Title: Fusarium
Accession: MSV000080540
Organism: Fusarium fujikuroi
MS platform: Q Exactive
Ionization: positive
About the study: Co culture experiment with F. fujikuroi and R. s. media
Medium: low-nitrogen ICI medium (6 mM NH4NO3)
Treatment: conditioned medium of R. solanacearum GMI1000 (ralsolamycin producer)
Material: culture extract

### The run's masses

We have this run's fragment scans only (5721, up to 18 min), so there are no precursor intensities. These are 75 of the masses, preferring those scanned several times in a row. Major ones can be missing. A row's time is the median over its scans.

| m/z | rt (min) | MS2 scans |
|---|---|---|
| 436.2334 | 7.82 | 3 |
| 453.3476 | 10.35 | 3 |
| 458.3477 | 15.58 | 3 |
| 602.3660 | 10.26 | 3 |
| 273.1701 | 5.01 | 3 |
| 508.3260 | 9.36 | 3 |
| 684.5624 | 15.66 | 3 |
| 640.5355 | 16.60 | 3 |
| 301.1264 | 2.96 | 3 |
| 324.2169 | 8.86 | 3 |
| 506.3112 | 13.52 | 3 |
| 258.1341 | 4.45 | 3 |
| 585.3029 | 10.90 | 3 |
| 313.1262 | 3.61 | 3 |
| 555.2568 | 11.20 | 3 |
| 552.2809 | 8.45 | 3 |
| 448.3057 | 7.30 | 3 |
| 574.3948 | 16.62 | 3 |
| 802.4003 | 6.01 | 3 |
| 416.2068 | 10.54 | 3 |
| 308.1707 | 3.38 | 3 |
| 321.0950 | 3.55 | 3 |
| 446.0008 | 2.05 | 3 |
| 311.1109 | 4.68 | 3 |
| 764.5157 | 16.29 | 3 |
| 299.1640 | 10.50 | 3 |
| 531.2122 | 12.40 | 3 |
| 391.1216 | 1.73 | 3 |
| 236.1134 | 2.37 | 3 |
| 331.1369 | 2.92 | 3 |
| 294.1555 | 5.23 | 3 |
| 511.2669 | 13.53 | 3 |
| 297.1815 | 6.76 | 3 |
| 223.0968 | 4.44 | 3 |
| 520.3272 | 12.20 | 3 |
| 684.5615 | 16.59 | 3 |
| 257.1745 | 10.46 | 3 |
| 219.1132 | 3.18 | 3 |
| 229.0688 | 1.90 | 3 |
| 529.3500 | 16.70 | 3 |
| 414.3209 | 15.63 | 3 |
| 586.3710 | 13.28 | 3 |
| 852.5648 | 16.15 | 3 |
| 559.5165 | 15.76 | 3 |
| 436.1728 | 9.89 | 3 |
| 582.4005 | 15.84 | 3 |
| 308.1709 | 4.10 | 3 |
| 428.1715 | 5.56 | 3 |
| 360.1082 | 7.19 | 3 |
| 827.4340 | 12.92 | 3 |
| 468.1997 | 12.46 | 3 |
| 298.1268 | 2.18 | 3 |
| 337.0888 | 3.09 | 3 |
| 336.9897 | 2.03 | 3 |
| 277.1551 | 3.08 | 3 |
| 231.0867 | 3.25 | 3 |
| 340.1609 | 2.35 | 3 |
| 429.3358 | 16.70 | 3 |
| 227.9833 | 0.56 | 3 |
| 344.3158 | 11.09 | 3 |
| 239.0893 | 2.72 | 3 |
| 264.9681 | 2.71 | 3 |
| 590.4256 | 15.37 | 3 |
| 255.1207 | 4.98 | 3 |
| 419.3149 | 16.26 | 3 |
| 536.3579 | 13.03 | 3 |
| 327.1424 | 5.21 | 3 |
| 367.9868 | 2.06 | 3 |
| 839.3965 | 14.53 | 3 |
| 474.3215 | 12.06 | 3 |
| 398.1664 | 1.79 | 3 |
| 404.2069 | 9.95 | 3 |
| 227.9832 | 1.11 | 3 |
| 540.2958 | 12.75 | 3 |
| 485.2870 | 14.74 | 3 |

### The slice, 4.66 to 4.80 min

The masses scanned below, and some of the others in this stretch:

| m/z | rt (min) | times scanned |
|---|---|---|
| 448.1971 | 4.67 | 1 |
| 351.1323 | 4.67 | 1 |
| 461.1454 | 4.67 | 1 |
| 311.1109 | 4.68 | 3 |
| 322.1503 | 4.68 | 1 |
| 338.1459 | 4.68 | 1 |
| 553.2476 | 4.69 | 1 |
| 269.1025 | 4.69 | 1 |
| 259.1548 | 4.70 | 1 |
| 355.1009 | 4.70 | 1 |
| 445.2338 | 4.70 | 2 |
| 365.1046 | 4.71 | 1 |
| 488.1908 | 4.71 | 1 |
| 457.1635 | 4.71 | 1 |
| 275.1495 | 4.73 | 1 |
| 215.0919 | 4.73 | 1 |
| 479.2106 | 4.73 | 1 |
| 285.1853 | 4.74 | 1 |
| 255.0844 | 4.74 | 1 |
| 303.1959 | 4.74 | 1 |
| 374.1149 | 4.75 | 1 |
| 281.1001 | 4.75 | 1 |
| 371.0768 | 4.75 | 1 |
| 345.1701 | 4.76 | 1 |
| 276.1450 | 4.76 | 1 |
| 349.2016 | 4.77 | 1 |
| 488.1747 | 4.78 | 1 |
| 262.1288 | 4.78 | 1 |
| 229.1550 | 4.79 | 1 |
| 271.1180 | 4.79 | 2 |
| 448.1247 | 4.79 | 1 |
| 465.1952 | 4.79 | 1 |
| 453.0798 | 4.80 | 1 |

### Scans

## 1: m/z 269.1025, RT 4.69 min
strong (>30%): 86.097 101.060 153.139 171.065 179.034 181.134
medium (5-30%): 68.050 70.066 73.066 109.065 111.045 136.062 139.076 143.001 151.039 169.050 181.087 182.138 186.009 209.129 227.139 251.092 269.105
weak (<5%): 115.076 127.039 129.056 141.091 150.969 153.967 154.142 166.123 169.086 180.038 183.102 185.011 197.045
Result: By mass alone: 136.062 C5H6N5+, 111.045 C6H7O2+, 109.065 C7H9O+, 101.060 C5H9O2+, 86.097 C5H12N+. Commonly read as 86.097 (leucine or isoleucine immonium), though other structures fit.

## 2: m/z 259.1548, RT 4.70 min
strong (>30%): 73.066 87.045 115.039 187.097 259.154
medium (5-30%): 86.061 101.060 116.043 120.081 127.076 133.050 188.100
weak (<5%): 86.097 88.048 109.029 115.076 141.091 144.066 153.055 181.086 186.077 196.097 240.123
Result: By mass alone: 127.076 C7H11O2+, 120.081 C8H10N+, 115.039 C5H7O3+, 101.060 C5H9O2+, 87.045 C4H7O2+, 86.061 C4H8NO+. Ranked ion formulas (unconfirmed): C13H23O5+, score 0.14.

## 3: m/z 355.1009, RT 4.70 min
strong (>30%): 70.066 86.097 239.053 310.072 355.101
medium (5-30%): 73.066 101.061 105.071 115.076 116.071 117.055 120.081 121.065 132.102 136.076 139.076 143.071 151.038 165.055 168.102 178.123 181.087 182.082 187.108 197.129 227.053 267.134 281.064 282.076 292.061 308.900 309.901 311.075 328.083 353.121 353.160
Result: By mass alone: 143.071 C7H11O3+, 136.076 C8H10NO+, 132.102 C6H14NO2+, 121.065 C8H9O+, 120.081 C8H10N+, 117.055 C5H9O3+, 116.071 C5H10NO2+, 115.076 C6H11O2+, 105.071 C8H9+, 101.061 C5H9O2+, 86.097 C5H12N+, 73.066 C4H9O+. Commonly read as 136.076 (tyrosine immonium), 86.097 (leucine or isoleucine immonium), though other structures fit.

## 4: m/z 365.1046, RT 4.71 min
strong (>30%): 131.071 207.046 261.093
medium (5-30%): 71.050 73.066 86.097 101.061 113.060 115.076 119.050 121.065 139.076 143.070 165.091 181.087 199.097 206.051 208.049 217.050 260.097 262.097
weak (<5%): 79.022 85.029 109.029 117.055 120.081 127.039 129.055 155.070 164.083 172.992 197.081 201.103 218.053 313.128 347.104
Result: By mass alone: 131.071 C6H11O3+, 121.065 C8H9O+, 115.076 C6H11O2+, 113.060 C6H9O2+, 101.061 C5H9O2+, 86.097 C5H12N+.

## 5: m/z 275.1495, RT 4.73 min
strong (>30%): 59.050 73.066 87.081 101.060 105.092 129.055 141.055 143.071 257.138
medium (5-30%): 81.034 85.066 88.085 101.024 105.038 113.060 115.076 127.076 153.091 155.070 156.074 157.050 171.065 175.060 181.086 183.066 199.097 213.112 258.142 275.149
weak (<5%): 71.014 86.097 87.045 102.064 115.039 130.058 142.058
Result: By mass alone: 143.071 C7H11O3+, 141.055 C7H9O3+, 129.055 C6H9O3+, 127.076 C7H11O2+, 115.076 C6H11O2+, 113.060 C6H9O2+, 105.092 C5H13O2+, 101.060 C5H9O2+, 101.024 C4H5O3+, 87.081 C5H11O+, 85.066 C5H9O+, 81.034 C5H5O+.

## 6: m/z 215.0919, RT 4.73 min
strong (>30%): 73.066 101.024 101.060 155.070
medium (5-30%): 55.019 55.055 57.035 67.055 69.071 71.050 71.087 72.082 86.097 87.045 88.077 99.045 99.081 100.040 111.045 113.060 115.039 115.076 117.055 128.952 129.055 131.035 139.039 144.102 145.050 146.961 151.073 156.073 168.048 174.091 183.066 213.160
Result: Mass differences fit C2H4O2 to 155.070. By mass alone: 129.055 C6H9O3+, 117.055 C5H9O3+, 115.076 C6H11O2+, 115.039 C5H7O3+, 113.060 C6H9O2+, 111.045 C6H7O2+, 101.060 C5H9O2+, 101.024 C4H5O3+, 99.081 C6H11O+, 99.045 C5H7O2+, 87.045 C4H7O2+.

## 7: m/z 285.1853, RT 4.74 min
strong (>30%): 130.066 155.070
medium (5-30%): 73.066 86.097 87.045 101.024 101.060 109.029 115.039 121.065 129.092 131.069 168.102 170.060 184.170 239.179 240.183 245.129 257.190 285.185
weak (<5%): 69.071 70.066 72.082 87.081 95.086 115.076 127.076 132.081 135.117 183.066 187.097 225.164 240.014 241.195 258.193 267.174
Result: Ion formula probably C19H25O2+. Another ion of the same compound would help confirm this. Much of the strong signal is not assigned to this ion.

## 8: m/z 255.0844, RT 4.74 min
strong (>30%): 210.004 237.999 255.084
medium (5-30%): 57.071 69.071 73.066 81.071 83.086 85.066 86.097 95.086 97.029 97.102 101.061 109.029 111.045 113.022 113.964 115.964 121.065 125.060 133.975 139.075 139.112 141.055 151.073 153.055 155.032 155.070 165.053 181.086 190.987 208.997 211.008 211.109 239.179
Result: By mass alone: 141.055 C7H9O3+, 125.060 C7H9O2+, 111.045 C6H7O2+, 101.061 C5H9O2+, 97.102 C7H13+, 97.029 C5H5O2+, 95.086 C7H11+, 85.066 C5H9O+, 83.086 C6H11+, 81.071 C6H9+, 69.071 C5H9+.

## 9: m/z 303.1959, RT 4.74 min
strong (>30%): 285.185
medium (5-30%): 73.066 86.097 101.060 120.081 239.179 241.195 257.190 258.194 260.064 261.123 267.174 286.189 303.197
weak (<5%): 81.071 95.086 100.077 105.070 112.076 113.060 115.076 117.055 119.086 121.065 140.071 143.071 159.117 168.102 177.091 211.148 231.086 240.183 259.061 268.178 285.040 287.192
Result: Composition C19H27O3+; not identified further.
Peak formulas, by exact mass:
  303.197 = C19H27O3+ precursor
  285.185 = C19H25O2+ (loss of H2O)
  267.174 = C19H23O+ (loss of 2 H2O)
  257.190 = C18H25O+ (loss of CH2O2)
  241.195 = C18H25+ (loss of CH2O3)
  239.179 = C18H23+ (loss of CH2O2 + H2O)
  211.148 = C16H19+ (loss of C3H8O3)
  115.076 = C6H11O2+
  101.060 = C5H9O2+
  73.066 = C4H9O+

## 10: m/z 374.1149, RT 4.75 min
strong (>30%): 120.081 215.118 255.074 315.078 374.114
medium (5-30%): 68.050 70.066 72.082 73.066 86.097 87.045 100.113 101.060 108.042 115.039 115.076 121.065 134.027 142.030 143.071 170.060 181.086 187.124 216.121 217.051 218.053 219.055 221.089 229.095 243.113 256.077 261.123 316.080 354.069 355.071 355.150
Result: By mass alone: 143.071 C7H11O3+, 121.065 C8H9O+, 120.081 C8H10N+, 115.076 C6H11O2+, 115.039 C5H7O3+, 101.060 C5H9O2+, 100.113 C6H14N+, 87.045 C4H7O2+, 86.097 C5H12N+, 72.082 C4H10N+. Commonly read as 120.081 (phenylalanine immonium), 86.097 (leucine or isoleucine immonium), though other structures fit. Ranked ion formulas (unconfirmed): C16H19F3N3O2S+, score 0.27.

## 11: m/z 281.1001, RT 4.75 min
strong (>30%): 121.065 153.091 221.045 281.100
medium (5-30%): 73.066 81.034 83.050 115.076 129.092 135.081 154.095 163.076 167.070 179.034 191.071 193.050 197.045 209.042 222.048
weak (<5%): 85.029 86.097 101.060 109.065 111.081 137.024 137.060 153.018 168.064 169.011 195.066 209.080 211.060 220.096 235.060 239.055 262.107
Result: By mass alone: 135.081 C9H11O+, 129.092 C7H13O2+, 121.065 C8H9O+, 115.076 C6H11O2+, 111.081 C7H11O+, 109.065 C7H9O+, 101.060 C5H9O2+, 86.097 C5H12N+, 85.029 C4H5O2+, 83.050 C5H7O+, 81.034 C5H5O+, 73.066 C4H9O+.

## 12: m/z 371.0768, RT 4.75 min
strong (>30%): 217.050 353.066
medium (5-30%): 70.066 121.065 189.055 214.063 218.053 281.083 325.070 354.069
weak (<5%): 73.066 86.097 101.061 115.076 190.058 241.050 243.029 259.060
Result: The ion is best explained as C19H15O8+.
Peak formulas, by exact mass:
  353.066 = C19H13O7+ (loss of H2O)
  325.070 = C18H13O6+ (loss of CH2O2)
  281.083 = C17H13O4+ (loss of C2H2O4)
  217.050 = C12H9O4+
  189.055 = C11H9O3+
  121.065 = C8H9O+

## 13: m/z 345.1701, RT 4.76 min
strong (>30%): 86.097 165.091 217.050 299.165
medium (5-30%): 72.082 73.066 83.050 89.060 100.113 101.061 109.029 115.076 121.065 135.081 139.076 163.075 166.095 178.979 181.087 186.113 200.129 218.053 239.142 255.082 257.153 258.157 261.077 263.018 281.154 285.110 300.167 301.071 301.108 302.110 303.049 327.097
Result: Mass differences fit CH2O2 to 299.165. By mass alone: 135.081 C9H11O+, 121.065 C8H9O+, 115.076 C6H11O2+, 109.029 C6H5O2+, 101.061 C5H9O2+, 100.113 C6H14N+, 89.060 C4H9O2+, 86.097 C5H12N+, 83.050 C5H7O+. Commonly read as 86.097 (leucine or isoleucine immonium), though other structures fit.

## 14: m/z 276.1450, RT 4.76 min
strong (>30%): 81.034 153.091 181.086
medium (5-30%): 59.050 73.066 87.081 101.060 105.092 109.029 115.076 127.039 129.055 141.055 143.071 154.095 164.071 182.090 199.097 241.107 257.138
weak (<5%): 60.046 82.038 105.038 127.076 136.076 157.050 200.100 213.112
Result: By mass alone: 143.071 C7H11O3+, 141.055 C7H9O3+, 129.055 C6H9O3+, 127.039 C6H7O3+, 115.076 C6H11O2+, 105.092 C5H13O2+, 101.060 C5H9O2+, 87.081 C5H11O+, 81.034 C5H5O+. Ranked ion formulas (unconfirmed): C12H22NO6+, score 0.37.

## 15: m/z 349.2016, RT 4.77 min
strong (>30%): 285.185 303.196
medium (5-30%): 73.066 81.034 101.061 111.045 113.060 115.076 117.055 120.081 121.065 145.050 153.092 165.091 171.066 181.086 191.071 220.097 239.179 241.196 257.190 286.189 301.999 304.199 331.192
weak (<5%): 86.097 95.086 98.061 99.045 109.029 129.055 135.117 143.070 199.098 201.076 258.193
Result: Likely formula C20H28O5 ([M+H]+, ion C20H29O5+).
Peak formulas, by exact mass:
  331.192 = C20H27O4+ (loss of H2O)
  303.196 = C19H27O3+ (loss of CH2O2)
  285.185 = C19H25O2+ (loss of CH2O2 + H2O)
  257.190 = C18H25O+ (loss of C2H4O4)
  241.196 = C18H25+
  239.179 = C18H23+
  199.098 = C10H15O4+
  191.071 = C11H11O3+
  181.086 = C10H13O3+
  171.066 = C8H11O4+
  165.091 = C10H13O2+
  153.092 = C9H13O2+
  145.050 = C6H9O4+
  143.070 = C7H11O3+
  129.055 = C6H9O3+
  121.065 = C8H9O+
  117.055 = C5H9O3+
  115.076 = C6H11O2+
  113.060 = C6H9O2+
  111.045 = C6H7O2+
  109.029 = C6H5O2+
  101.061 = C5H9O2+
  81.034 = C5H5O+
  73.066 = C4H9O+

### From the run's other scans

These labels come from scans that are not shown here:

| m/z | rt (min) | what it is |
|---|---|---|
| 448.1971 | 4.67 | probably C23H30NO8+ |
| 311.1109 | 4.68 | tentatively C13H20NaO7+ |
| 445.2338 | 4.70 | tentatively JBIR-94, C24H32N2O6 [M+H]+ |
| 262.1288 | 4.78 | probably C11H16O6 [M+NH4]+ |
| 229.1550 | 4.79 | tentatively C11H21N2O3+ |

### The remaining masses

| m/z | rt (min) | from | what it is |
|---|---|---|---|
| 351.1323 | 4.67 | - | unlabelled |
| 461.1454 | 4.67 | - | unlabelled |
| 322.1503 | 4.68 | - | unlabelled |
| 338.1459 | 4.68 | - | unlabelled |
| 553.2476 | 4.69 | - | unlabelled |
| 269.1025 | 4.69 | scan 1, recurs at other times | unlabelled (perhaps background, or a peak's tail) |
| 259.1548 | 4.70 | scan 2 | unlabelled |
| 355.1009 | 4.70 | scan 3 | unlabelled |
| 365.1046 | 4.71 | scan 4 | unlabelled |
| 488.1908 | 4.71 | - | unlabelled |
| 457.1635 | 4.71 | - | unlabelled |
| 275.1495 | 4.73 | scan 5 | unlabelled |
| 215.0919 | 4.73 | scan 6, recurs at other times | unlabelled (perhaps background, or a peak's tail) |
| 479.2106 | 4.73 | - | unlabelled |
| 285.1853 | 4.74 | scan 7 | tentatively C19H25O2+ (the spectrum may be mixed) |
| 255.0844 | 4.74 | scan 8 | unlabelled |
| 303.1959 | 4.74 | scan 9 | C19H27O3+ |
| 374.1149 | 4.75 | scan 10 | unlabelled |
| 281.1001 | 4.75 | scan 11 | unlabelled |
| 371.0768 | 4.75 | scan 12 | C19H15O8+ |
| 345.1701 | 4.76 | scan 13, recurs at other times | unlabelled (perhaps background, or a peak's tail) |
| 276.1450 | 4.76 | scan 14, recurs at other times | unlabelled (perhaps background, or a peak's tail) |
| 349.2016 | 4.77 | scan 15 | probably C20H28O5 [M+H]+ |
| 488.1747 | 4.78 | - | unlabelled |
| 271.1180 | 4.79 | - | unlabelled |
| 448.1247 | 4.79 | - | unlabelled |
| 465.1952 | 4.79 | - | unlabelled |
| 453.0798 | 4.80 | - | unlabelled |